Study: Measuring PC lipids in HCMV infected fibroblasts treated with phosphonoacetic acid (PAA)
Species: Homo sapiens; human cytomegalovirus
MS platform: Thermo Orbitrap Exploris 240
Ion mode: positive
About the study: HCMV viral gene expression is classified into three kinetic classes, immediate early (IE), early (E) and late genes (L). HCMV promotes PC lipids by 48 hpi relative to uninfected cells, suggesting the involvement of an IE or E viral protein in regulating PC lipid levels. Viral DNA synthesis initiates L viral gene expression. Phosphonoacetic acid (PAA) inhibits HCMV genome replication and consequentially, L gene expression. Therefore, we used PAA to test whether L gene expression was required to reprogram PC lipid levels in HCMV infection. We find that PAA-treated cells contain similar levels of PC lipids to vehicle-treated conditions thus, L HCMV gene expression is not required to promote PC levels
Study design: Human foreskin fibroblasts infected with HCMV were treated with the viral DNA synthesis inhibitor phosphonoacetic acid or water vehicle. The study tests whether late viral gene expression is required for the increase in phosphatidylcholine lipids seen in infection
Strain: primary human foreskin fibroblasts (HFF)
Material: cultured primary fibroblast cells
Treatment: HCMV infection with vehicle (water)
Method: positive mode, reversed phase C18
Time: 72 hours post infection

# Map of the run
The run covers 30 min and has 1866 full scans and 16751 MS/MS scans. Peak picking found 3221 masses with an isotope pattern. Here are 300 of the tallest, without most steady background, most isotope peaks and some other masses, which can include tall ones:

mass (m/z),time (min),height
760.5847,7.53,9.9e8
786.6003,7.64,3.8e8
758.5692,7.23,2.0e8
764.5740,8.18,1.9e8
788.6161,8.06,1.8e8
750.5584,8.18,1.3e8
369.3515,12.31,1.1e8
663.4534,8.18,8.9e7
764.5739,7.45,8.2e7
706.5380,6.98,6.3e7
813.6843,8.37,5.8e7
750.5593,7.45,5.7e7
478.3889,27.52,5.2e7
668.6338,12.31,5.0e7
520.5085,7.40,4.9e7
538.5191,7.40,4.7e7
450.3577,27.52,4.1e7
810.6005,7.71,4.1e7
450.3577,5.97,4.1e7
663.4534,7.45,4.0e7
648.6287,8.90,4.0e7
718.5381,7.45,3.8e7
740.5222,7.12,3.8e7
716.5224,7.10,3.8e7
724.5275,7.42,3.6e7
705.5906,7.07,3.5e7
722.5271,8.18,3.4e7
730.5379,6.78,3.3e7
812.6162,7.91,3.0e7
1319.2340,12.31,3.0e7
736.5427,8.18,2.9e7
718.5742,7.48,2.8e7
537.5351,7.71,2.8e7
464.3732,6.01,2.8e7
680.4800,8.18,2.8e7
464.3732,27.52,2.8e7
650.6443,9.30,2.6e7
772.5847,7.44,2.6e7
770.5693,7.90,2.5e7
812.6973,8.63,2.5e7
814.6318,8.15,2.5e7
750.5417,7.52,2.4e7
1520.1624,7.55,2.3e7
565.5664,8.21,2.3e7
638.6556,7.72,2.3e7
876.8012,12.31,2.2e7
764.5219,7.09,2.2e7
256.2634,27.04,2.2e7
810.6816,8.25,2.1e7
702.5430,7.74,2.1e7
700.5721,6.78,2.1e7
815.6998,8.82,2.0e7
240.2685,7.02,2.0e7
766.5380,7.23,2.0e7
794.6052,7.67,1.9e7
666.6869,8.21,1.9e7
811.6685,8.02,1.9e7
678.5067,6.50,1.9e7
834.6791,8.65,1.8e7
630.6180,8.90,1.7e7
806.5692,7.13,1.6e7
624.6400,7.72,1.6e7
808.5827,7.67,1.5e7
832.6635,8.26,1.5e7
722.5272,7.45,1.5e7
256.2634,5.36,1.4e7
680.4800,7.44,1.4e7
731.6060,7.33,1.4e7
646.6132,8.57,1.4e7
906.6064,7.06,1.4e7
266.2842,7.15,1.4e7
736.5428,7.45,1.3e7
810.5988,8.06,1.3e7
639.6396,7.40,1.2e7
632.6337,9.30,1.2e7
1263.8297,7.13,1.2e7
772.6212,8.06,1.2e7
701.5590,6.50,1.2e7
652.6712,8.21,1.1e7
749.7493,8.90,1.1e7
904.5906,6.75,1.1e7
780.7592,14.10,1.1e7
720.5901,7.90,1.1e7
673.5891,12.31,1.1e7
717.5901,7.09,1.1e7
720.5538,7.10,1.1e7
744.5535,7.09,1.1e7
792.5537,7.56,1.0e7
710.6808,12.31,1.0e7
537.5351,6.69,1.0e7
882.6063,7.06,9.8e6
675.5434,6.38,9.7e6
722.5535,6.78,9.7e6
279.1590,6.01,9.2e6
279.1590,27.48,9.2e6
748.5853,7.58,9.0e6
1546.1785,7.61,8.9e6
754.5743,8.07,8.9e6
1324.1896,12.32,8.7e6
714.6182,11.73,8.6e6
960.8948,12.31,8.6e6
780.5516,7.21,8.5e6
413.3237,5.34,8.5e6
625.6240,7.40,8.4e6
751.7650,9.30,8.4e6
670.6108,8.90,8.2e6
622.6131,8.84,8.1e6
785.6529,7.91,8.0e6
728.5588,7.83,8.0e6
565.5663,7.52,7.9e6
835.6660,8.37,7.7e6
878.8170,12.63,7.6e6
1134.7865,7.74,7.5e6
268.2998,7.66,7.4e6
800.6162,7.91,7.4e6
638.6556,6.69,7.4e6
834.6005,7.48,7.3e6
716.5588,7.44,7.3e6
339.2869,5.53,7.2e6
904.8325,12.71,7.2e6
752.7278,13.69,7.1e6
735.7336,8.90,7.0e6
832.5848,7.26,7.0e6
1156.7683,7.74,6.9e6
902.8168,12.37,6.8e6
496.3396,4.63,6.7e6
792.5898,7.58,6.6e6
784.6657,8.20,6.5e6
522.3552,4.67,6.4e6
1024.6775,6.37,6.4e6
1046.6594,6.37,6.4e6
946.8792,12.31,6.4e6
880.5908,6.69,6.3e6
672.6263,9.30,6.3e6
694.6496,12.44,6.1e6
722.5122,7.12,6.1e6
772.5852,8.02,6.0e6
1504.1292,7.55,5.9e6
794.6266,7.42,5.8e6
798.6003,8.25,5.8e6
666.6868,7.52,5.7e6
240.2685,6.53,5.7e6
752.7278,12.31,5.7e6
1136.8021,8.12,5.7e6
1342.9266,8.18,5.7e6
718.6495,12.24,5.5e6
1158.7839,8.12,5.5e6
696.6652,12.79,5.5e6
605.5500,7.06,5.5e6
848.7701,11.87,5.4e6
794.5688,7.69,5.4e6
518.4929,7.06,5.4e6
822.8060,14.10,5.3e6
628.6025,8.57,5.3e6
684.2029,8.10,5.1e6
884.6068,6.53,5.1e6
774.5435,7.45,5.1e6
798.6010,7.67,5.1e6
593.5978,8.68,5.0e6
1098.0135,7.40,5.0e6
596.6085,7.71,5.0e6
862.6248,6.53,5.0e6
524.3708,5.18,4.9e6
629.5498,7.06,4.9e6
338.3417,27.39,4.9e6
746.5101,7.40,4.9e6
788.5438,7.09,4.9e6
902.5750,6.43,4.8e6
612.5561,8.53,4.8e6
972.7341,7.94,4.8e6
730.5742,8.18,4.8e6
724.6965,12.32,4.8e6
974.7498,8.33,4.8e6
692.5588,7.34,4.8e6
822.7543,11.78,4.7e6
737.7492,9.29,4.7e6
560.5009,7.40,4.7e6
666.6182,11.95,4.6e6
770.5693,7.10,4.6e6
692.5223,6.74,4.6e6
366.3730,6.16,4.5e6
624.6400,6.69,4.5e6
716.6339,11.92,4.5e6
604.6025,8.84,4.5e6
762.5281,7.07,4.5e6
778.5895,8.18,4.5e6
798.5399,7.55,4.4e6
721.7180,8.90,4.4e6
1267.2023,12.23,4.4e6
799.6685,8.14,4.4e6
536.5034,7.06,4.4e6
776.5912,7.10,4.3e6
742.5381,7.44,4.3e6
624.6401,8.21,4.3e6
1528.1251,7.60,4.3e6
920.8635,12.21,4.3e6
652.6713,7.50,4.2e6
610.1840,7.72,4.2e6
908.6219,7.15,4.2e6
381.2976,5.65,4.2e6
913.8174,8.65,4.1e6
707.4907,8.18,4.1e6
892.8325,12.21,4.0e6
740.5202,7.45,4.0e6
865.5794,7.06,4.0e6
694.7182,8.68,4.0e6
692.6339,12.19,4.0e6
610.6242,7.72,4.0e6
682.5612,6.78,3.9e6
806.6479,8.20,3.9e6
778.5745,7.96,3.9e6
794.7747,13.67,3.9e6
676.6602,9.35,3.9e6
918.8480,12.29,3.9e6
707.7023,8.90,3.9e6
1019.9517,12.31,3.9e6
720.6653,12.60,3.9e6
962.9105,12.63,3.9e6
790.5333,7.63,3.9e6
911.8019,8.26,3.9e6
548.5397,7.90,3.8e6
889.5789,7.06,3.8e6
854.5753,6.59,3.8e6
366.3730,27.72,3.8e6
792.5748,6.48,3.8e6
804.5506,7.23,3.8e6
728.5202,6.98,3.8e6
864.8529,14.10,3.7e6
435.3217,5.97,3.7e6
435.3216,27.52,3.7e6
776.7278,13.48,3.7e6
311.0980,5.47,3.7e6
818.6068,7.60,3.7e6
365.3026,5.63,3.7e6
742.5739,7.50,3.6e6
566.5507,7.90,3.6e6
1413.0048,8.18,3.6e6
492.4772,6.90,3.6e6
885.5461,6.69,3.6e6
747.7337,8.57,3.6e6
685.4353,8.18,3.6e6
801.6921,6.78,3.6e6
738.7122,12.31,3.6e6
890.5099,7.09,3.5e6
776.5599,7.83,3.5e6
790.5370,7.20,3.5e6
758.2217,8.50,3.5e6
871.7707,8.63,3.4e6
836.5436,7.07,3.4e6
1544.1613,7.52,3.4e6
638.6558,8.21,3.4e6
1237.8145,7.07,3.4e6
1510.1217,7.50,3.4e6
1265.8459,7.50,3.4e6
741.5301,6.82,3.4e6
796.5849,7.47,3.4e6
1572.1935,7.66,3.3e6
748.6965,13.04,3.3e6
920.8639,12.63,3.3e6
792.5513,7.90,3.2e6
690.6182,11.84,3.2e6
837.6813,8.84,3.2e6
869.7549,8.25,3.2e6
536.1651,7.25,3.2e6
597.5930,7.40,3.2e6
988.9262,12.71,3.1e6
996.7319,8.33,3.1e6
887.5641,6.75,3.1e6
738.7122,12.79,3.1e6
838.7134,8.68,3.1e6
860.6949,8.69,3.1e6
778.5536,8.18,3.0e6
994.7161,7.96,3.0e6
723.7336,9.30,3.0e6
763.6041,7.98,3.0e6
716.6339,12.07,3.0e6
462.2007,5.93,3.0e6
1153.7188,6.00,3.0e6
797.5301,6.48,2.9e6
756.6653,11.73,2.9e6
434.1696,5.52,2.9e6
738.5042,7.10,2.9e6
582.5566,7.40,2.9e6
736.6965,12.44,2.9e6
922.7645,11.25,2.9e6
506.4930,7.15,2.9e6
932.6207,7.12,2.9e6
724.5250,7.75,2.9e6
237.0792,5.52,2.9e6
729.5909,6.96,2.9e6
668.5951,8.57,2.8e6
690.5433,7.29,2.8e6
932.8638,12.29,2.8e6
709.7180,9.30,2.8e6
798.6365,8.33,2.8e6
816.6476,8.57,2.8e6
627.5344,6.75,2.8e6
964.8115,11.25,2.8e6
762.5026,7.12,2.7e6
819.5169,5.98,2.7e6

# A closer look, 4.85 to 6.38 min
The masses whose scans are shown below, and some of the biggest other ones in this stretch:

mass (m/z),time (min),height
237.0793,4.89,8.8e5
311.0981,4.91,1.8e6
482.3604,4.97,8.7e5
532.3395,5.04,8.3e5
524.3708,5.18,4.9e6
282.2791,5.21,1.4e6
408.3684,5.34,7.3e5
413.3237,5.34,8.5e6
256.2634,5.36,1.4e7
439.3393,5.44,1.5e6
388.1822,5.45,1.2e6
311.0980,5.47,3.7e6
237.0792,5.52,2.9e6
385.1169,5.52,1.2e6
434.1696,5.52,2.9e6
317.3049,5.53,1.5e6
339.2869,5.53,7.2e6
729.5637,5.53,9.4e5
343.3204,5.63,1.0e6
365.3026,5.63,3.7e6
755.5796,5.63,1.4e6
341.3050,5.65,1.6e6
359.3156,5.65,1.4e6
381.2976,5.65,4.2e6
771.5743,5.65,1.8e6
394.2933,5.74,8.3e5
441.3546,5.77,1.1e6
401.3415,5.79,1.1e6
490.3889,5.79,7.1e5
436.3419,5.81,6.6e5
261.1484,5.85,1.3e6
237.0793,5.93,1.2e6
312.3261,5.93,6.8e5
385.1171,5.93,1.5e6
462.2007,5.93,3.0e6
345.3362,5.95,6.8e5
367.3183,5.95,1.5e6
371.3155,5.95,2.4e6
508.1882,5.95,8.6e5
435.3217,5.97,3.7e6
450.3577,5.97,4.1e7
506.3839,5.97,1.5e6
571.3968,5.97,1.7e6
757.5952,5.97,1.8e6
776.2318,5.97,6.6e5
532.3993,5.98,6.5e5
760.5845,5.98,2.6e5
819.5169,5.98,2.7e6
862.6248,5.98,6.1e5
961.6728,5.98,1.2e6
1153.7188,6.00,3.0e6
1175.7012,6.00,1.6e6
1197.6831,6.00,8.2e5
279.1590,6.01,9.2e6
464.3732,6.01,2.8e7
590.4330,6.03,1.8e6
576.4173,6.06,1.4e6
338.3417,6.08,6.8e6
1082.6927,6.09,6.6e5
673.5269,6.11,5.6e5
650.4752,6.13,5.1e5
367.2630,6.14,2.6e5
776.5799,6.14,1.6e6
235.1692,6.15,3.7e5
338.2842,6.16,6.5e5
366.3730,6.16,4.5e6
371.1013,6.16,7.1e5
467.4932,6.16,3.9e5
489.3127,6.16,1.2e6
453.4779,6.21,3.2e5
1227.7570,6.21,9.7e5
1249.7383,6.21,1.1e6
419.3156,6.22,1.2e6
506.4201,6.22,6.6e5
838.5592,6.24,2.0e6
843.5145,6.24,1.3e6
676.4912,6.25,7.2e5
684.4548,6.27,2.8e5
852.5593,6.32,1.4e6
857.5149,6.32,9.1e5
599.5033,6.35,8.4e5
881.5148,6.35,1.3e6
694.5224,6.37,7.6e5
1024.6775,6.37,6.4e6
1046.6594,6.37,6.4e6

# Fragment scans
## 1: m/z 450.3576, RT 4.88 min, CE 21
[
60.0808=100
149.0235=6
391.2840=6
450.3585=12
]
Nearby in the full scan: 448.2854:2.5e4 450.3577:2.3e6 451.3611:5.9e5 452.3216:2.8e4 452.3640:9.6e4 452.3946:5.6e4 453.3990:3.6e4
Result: The ion is C27H48NO4+. Confidence 0.97.
Fragment ions: 450.3585 C27H48NO4+ (precursor) | 391.2840 C24H39O4+ (loss of C3H9N) | 149.0235 C8H5O3+ | 60.0808 C3H10N+

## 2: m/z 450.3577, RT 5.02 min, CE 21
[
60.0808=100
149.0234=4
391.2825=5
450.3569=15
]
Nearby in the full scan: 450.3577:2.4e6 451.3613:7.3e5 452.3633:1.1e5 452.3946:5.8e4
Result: The ion is C27H48NO4+. Confidence 0.97.
Fragment ions: 450.3569 C27H48NO4+ (precursor) | 149.0234 C8H5O3+ | 60.0808 C3H10N+

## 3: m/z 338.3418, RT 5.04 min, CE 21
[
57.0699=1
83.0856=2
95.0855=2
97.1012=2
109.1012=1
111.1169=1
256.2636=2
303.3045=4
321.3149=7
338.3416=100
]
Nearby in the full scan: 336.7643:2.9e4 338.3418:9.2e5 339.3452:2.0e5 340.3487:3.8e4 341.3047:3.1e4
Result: The ion is C22H44NO+. Confidence 1.00.
Fragment ions: 338.3416 C22H44NO+ (precursor) | 321.3149 C22H41O+ (loss of NH3) | 303.3045 C22H39+ (loss of H2O + NH3) | 256.2636 C16H34NO+ (loss of C6H10) | 111.1169 C8H15+ | 109.1012 C8H13+ | 97.1012 C7H13+ | 95.0855 C7H11+ | 83.0856 C6H11+ | 57.0699 C4H9+

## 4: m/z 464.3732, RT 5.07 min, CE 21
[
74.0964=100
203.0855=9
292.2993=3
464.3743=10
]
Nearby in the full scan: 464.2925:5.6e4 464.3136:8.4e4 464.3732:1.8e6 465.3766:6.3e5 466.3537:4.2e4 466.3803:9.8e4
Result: Tentative composition C28H50NO4+. Confidence 0.78.
Fragment ions: 464.3743 C28H50NO4+ (precursor) | 74.0964 C4H12N+

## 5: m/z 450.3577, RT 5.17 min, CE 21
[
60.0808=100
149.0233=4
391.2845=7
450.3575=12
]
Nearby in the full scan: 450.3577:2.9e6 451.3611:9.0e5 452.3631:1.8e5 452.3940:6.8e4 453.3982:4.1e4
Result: The ion is C27H48NO4+. Confidence 0.97.
Fragment ions: 450.3575 C27H48NO4+ (precursor) | 391.2845 C24H39O4+ (loss of C3H9N) | 60.0808 C3H10N+

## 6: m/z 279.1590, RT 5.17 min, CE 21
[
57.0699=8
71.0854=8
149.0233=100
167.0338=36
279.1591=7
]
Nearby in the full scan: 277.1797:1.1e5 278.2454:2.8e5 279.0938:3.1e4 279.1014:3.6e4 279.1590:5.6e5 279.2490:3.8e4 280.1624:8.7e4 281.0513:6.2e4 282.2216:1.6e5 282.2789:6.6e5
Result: [M+H]+ of C16H22O4; best candidate, uncertain: MEHP, CCCCC(CC)COC(=O)c1ccccc1C(=O)O. Confidence 0.67. Likely class: Benzene and substituted derivatives.
Chance of each structure for C16H22O4 [M+H]+: MEHP, CCCCC(CC)COC(=O)c1ccccc1C(=O)O (0.67) | Octyl hydrogen phthalate, CCCCCCCCOC(=O)c1ccccc1C(=O)O (0.04) | none of these (0.29)
Fragment ions: 279.1591 C16H23O4+ (precursor) | 167.0338 C8H7O4+ | 149.0233 C8H5O3+ | 71.0854 C5H11+ | 57.0699 C4H9+

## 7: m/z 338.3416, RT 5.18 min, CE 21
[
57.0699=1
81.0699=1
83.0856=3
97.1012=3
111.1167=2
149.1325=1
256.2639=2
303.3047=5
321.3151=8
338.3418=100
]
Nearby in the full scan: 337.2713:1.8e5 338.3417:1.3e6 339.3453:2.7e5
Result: The ion is C22H44NO+. Confidence 1.00. Likely class: Fatty Acyls.
Fragment ions: 338.3418 C22H44NO+ (precursor) | 321.3151 C22H41O+ (loss of NH3) | 303.3047 C22H39+ (loss of H2O + NH3) | 256.2639 C16H34NO+ (loss of C6H10) | 149.1325 C11H17+ | 111.1167 C8H15+ | 97.1012 C7H13+ | 83.0856 C6H11+ | 81.0699 C6H9+ | 57.0699 C4H9+

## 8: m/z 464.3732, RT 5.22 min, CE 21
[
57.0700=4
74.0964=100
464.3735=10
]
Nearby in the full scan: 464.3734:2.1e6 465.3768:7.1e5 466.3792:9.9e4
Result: Tentative composition C28H50NO4+. Confidence 0.78.
Fragment ions: 464.3735 C28H50NO4+ (precursor) | 74.0964 C4H12N+ | 57.0700 C4H9+

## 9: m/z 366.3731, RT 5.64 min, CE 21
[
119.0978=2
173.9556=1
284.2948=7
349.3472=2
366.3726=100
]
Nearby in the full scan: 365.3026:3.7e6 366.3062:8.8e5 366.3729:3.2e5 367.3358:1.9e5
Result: The ion is C24H48NO+. Confidence 0.94.
Fragment ions: 366.3726 C24H48NO+ (precursor) | 349.3472 C24H45O+ (loss of NH3) | 284.2948 C18H38NO+ (loss of C6H10)

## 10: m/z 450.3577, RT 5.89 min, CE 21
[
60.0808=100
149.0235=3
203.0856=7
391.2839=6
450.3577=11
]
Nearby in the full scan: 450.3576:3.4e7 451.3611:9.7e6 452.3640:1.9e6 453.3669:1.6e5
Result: The ion is C27H48NO4+. Confidence 0.97.
Fragment ions: 450.3577 C27H48NO4+ (precursor) | 391.2839 C24H39O4+ (loss of C3H9N) | 60.0808 C3H10N+

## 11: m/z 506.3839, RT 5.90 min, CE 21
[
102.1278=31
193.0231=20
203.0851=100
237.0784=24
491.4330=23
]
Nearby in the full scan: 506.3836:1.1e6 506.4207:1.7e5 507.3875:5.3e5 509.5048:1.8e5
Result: Tentative composition C30H52NO5+. Confidence 0.54.
Fragment ions: 203.0851 C16H11+ | 102.1278 C6H16N+

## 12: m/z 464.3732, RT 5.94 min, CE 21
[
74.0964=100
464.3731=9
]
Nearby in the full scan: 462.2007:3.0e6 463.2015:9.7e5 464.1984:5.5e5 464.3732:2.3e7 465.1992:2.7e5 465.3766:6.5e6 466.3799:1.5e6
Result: Tentative composition C28H50NO4+. Confidence 0.78.
Fragment ions: 464.3731 C28H50NO4+ (precursor) | 74.0964 C4H12N+

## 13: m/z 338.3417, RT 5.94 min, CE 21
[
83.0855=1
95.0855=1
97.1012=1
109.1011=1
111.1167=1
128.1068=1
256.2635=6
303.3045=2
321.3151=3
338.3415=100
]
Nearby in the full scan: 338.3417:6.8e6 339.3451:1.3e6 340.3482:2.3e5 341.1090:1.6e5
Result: C22H44NO+; most likely C22H43NO as [M+H]+. No structure assigned. Confidence 0.73.
Chance of each structure for C22H43NO [M+H]+: N-cyclohexylhexadecanamide, CCCCCCCCCCCCCCCC(=O)NC1CCCCC1 (0.11) | none of these (0.89)
Fragment ions: 338.3415 C22H44NO+ (precursor) | 321.3151 C22H41O+ (loss of NH3) | 303.3045 C22H39+ (loss of H2O + NH3) | 256.2635 C16H34NO+ (loss of C6H10) | 128.1068 C7H14NO+ | 111.1167 C8H15+ | 109.1011 C8H13+ | 97.1012 C7H13+ | 95.0855 C7H11+ | 83.0855 C6H11+

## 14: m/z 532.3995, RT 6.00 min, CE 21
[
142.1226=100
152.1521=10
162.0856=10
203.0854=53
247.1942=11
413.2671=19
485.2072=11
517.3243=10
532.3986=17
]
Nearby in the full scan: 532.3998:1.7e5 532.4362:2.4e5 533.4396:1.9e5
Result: Candidate ion formulas, none certain: C32H54NO5+, score 0.33. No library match. The spectrum may be mixed.

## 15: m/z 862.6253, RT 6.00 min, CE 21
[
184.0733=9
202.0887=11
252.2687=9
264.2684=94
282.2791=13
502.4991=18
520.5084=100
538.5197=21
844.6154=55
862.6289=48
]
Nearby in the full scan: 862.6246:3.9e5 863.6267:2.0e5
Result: C46H88NO13+; most likely C46H87NO13 as [M+H]+. No structure assigned. Confidence 0.96. Likely class: Sphingolipids.
Fragment ions: 862.6289 C46H88NO13+ (precursor) | 844.6154 C46H86NO12+ (loss of H2O) | 538.5197 C34H68NO3+ | 520.5084 C34H66NO2+ | 502.4991 C34H64NO+ | 282.2791 C18H36NO+ | 264.2684 C18H34N+ | 252.2687 C17H34N+

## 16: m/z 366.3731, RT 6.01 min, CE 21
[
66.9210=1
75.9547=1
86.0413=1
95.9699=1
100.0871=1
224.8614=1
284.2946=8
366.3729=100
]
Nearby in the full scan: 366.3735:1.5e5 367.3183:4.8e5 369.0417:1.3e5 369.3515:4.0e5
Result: Tentative composition C24H48NO+. Confidence 0.74.
Chance of each structure for C24H47NO [M+H]+: N-cyclohexyloctadecanamide, CCCCCCCCCCCCCCCCCC(=O)NC1CCCCC1 (0.13) | none of these (0.87)
Fragment ions: 366.3729 C24H48NO+ (precursor) | 284.2946 C18H38NO+ (loss of C6H10)

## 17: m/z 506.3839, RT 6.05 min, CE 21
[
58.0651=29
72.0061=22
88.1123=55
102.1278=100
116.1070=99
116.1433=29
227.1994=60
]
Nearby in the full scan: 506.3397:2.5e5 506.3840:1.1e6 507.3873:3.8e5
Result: Tentative composition C30H52NO5+. Confidence 0.73.
Fragment ions: 116.1433 C7H18N+ | 116.1070 C6H14NO+ | 102.1278 C6H16N+ | 88.1123 C5H14N+ | 58.0651 C3H8N+

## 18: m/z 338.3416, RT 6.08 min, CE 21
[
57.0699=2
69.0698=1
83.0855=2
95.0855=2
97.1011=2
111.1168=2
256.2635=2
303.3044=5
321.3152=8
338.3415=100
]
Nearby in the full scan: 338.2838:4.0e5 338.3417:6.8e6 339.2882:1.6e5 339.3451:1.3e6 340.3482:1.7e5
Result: C22H44NO+; most likely C22H43NO as [M+H]+. No structure assigned. Confidence 1.00. Likely class: Fatty Acyls.
Fragment ions: 338.3415 C22H44NO+ (precursor) | 321.3152 C22H41O+ (loss of NH3) | 303.3044 C22H39+ (loss of H2O + NH3) | 256.2635 C16H34NO+ (loss of C6H10) | 111.1168 C8H15+ | 97.1011 C7H13+ | 95.0855 C7H11+ | 83.0855 C6H11+ | 69.0698 C5H9+ | 57.0699 C4H9+

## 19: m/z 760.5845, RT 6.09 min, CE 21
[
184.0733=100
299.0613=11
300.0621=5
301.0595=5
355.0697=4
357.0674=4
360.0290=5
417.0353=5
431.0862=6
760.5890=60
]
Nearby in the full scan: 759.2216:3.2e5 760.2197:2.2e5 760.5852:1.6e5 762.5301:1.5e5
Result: C42H83NO8P+; most likely C42H82NO8P as [M+H]+. No structure assigned. Confidence 0.93. Likely class: Glycerophospholipids.
Fragment ions: 760.5890 C42H83NO8P+ (precursor) | 184.0733 C5H15NO4P+

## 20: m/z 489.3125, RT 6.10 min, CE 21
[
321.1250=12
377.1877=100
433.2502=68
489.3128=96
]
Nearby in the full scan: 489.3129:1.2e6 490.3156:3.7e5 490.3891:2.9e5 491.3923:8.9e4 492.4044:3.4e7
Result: C29H46O4P+; most likely C29H45O4P as [M+H]+. No structure assigned. Confidence 0.92.
Chance of each structure for C29H45O4P [M+H]+: bis(2,4-ditert-butylphenyl) methyl phosphate, COP(=O)(Oc1ccc(C(C)(C)C)cc1C(C)(C)C)Oc1ccc(C(C)(C)C)cc1C(C)(C)C (0.21) | none of these (0.79)
Fragment ions: 489.3128 C29H46O4P+ (precursor) | 433.2502 C25H38O4P+ (loss of C4H8) | 377.1877 C21H30O4P+ | 321.1250 C17H22O4P+

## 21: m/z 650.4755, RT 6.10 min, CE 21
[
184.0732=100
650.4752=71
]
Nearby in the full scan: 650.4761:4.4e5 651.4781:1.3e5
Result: [M+H]+ of PC 26:0, C34H68NO8P (rule-based lipid annotation).
Fragment ions: 650.4752 C34H69NO8P+ (precursor) | 184.0732 C5H15NO4P+

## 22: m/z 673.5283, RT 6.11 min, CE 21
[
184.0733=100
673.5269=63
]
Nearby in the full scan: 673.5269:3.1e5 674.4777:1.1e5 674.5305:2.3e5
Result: sphingomyelin; SM 32:2;O2; C37H73N2O6P; [M+H]+.
Fragment ions: 673.5269 C37H74N2O6P+ (precursor) | 184.0733 C5H15NO4P+

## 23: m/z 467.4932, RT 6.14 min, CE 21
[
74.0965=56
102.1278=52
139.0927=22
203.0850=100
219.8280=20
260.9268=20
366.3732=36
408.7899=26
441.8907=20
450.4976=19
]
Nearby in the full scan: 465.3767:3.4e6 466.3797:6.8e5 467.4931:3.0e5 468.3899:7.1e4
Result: Candidate ion formulas, none certain: C30H63N2O+, score 0.50. If right, neutral C30H62N2O, [M+H]+. Assuming C30H63N2O+: fragments: 366.3732 C24H48NO+, 102.1278 C6H16N+, 74.0965 C4H12N+. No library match.

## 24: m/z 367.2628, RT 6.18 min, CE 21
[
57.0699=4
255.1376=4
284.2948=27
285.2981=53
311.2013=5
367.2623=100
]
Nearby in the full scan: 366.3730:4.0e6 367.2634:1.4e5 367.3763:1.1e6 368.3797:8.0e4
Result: No confident formula. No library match. The spectrum may be mixed.

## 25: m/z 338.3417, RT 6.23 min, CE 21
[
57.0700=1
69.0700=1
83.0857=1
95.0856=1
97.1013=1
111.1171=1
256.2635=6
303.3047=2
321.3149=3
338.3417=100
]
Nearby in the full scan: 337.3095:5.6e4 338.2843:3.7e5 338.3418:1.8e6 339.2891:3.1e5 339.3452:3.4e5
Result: C22H44NO+; most likely C22H43NO as [M+H]+. No structure assigned. Confidence 0.92.
Fragment ions: 338.3417 C22H44NO+ (precursor) | 321.3149 C22H41O+ (loss of NH3) | 303.3047 C22H39+ (loss of H2O + NH3) | 256.2635 C16H34NO+ (loss of C6H10) | 111.1171 C8H15+ | 97.1013 C7H13+ | 95.0856 C7H11+ | 83.0857 C6H11+ | 69.0700 C5H9+ | 57.0700 C4H9+

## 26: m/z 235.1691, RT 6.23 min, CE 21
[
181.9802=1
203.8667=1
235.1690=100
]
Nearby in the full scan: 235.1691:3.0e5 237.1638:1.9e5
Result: Tentative composition C15H23O2+. This scan alone may not settle the call.

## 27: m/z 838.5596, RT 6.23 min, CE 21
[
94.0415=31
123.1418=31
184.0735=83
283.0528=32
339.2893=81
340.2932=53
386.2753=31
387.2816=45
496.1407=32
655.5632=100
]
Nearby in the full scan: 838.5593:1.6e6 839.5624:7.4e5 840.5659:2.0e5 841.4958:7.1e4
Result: Tentative composition C46H81NO10P+.

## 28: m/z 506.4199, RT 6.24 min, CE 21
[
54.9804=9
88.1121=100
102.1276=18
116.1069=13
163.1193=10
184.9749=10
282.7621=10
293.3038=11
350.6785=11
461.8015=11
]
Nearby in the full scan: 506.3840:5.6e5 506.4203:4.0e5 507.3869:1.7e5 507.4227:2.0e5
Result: Candidate ion formulas, none certain: C31H56NO4+, score 0.48. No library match. The spectrum may be mixed.

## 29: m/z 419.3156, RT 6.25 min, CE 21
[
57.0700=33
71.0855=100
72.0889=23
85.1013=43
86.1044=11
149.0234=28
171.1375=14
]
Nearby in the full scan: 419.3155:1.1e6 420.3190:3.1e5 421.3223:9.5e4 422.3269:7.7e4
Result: C26H43O4+; most likely C26H42O4 as [M+H]+. No structure assigned. Confidence 0.95. Likely class: Benzene and substituted derivatives.
Fragment ions: 171.1375 C10H19O2+ | 149.0234 C8H5O3+ | 85.1013 C6H13+ | 71.0855 C5H11+ | 57.0700 C4H9+

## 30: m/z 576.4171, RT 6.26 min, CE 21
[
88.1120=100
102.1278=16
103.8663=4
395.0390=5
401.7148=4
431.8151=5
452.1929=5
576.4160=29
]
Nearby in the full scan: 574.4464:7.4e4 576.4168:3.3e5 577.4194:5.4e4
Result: Candidate ion formulas, none certain: C34H59NO4P+, score 0.17. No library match.

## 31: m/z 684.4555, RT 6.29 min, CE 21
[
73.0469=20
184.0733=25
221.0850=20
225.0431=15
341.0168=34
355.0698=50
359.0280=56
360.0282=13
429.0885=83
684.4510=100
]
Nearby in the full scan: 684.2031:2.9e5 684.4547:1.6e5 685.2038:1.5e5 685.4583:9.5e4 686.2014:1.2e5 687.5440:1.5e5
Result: Reads as siloxane background ion. Confidence 0.95. The spectrum may be mixed.

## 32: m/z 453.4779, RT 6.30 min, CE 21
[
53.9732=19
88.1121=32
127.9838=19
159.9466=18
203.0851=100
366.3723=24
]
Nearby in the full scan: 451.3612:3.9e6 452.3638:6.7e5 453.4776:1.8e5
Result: Tentative composition C29H61N2O+.

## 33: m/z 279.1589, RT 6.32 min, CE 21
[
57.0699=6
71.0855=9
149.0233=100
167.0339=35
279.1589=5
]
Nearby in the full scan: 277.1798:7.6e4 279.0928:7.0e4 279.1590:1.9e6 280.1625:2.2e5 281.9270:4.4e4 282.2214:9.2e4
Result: [M+H]+ of C16H22O4; best candidate, uncertain: MEHP, CCCCC(CC)COC(=O)c1ccccc1C(=O)O. Confidence 0.67. Likely class: Benzene and substituted derivatives.
Chance of each structure for C16H22O4 [M+H]+: MEHP, CCCCC(CC)COC(=O)c1ccccc1C(=O)O (0.67) | Octyl hydrogen phthalate, CCCCCCCCOC(=O)c1ccccc1C(=O)O (0.04) | none of these (0.29)
Fragment ions: 279.1589 C16H23O4+ (precursor) | 167.0339 C8H7O4+ | 149.0233 C8H5O3+ | 71.0855 C5H11+ | 57.0699 C4H9+

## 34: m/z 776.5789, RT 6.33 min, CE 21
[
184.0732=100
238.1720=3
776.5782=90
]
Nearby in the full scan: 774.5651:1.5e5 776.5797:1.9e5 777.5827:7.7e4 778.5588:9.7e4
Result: Tentative composition C42H83NO9P+. Confidence 0.81. Likely class: Glycerophospholipids.
Fragment ions: 776.5782 C42H83NO9P+ (precursor) | 184.0732 C5H15NO4P+

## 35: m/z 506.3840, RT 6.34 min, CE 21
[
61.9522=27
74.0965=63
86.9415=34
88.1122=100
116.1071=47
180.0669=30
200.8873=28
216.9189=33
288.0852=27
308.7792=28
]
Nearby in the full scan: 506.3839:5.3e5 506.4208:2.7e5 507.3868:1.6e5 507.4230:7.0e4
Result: The ion is C30H52NO5+.

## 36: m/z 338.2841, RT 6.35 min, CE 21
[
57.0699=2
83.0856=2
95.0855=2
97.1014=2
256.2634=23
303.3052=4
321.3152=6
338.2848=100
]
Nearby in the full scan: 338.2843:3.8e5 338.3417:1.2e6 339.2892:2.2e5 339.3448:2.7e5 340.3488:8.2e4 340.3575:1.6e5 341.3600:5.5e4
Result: No confident formula. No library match. The spectrum may be mixed.

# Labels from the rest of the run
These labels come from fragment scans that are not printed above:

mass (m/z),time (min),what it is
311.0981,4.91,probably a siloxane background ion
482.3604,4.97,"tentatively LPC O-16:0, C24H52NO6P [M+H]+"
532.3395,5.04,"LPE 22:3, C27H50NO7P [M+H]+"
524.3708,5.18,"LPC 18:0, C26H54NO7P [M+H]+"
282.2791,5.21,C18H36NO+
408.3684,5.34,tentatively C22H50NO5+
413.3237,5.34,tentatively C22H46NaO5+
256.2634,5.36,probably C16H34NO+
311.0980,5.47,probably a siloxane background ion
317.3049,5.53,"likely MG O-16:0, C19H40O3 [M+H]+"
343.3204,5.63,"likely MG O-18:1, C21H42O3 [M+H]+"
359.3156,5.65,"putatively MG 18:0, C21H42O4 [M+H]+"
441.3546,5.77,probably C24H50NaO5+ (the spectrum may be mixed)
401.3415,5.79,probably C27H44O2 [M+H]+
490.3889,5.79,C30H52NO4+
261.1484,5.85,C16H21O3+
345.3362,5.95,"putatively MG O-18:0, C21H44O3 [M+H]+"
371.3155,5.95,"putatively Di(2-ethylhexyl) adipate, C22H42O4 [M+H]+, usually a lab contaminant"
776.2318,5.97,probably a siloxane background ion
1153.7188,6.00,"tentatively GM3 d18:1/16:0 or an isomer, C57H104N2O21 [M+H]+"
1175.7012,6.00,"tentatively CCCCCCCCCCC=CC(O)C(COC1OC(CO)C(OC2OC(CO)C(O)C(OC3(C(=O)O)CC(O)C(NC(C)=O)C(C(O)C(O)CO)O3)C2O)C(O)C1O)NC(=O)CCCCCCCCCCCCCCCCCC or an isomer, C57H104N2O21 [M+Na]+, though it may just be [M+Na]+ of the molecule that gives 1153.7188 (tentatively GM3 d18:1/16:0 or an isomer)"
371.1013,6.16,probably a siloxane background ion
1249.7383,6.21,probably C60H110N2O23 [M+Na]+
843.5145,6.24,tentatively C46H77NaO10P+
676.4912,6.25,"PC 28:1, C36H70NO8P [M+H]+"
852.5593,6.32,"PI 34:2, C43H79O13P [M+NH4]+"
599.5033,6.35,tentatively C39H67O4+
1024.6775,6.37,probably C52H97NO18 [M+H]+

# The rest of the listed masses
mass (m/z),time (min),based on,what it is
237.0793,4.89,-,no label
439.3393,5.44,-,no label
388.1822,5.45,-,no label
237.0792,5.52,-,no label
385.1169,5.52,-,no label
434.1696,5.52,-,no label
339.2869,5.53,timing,probably [M+Na]+ of the molecule that gives 317.3049 (likely MG O-16:0)
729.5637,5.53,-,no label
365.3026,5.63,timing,probably [M+Na]+ of the molecule that gives 343.3204 (likely MG O-18:1)
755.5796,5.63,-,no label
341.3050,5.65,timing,probably [M+H-H2O]+ of the molecule that gives 359.3156 (putatively MG 18:0)
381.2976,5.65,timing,probably [M+Na]+ of the molecule that gives 359.3156 (putatively MG 18:0)
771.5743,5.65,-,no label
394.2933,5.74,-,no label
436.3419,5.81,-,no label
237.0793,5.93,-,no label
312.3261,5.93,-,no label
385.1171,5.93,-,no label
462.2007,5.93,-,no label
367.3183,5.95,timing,probably [M+Na]+ of the molecule that gives 345.3362 (putatively MG O-18:0)
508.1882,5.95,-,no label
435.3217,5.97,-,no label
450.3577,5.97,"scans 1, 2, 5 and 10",C27H48NO4+
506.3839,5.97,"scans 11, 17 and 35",tentatively C30H52NO5+
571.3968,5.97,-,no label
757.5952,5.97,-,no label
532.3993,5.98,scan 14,no label
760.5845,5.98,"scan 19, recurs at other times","probably C42H82NO8P [M+H]+ (perhaps background, or a peak's tail)"
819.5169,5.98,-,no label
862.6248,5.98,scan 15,probably C46H87NO13 [M+H]+
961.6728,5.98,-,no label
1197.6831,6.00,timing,probably [M+2Na-H]+ of the molecule that gives 1153.7188 (tentatively GM3 d18:1/16:0 or an isomer)
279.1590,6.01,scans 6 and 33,"tentatively MEHP, C16H22O4 [M+H]+, usually a lab contaminant"
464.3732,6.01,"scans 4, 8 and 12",tentatively C28H50NO4+
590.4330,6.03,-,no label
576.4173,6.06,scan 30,no label
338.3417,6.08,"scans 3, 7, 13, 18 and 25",probably C22H43NO [M+H]+
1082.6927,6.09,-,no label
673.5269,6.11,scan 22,"SM 32:2;O2, C37H73N2O6P [M+H]+"
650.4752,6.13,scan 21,"PC 26:0, C34H68NO8P [M+H]+"
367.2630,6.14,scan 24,no label
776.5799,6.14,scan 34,tentatively C42H83NO9P+
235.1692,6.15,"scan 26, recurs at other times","tentatively C15H23O2+ (perhaps background, or a peak's tail)"
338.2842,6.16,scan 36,no label
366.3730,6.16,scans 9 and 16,C24H48NO+
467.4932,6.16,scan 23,no label
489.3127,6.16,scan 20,probably C29H45O4P [M+H]+
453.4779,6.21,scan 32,tentatively C29H61N2O+
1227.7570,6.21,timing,probably [M+H]+ of the molecule that gives 1249.7383 (C60H110N2O23)
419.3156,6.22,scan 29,probably C26H42O4 [M+H]+
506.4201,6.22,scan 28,no label
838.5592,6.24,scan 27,tentatively C46H81NO10P+
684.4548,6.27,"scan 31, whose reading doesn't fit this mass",no label
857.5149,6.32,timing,probably [M+Na]+ of the molecule that gives 852.5593 (PI 34:2)
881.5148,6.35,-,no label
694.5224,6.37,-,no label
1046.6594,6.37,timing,probably [M+Na]+ of the molecule that gives 1024.6775 (C52H97NO18)

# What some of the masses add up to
- At 5.53 min, 2 masses probably come from one molecule, likely MG O-16:0 (C19H40O3): 317.3049 [M+H]+ and 339.2869 [M+Na]+.
- At 5.63 min, 2 masses probably come from one molecule, likely MG O-18:1 (C21H42O3): 343.3204 [M+H]+ and 365.3026 [M+Na]+.
- At 5.65 min, 3 masses probably come from one molecule, putatively MG 18:0 (C21H42O4): 359.3156 [M+H]+, 381.2976 [M+Na]+ and 341.3050 [M+H-H2O]+.
- At 5.95 min, 2 masses probably come from one molecule, putatively MG O-18:0 (C21H44O3): 345.3362 [M+H]+ and 367.3183 [M+Na]+.
- At 6.00 min, 2 masses probably come from one molecule, tentatively GM3 d18:1/16:0 or an isomer (C57H104N2O21): 1153.7188 [M+H]+ and 1197.6831 [M+2Na-H]+.
- At 6.21 min, 2 masses probably come from one molecule, C60H110N2O23: 1249.7383 [M+Na]+ and 1227.7570 [M+H]+.
- At 6.32 min, 2 masses probably come from one molecule, PI 34:2 (C43H79O13P): 852.5593 [M+NH4]+ and 857.5149 [M+Na]+.
- At 6.37 min, 2 masses probably come from one molecule, C52H97NO18: 1024.6775 [M+H]+ and 1046.6594 [M+Na]+.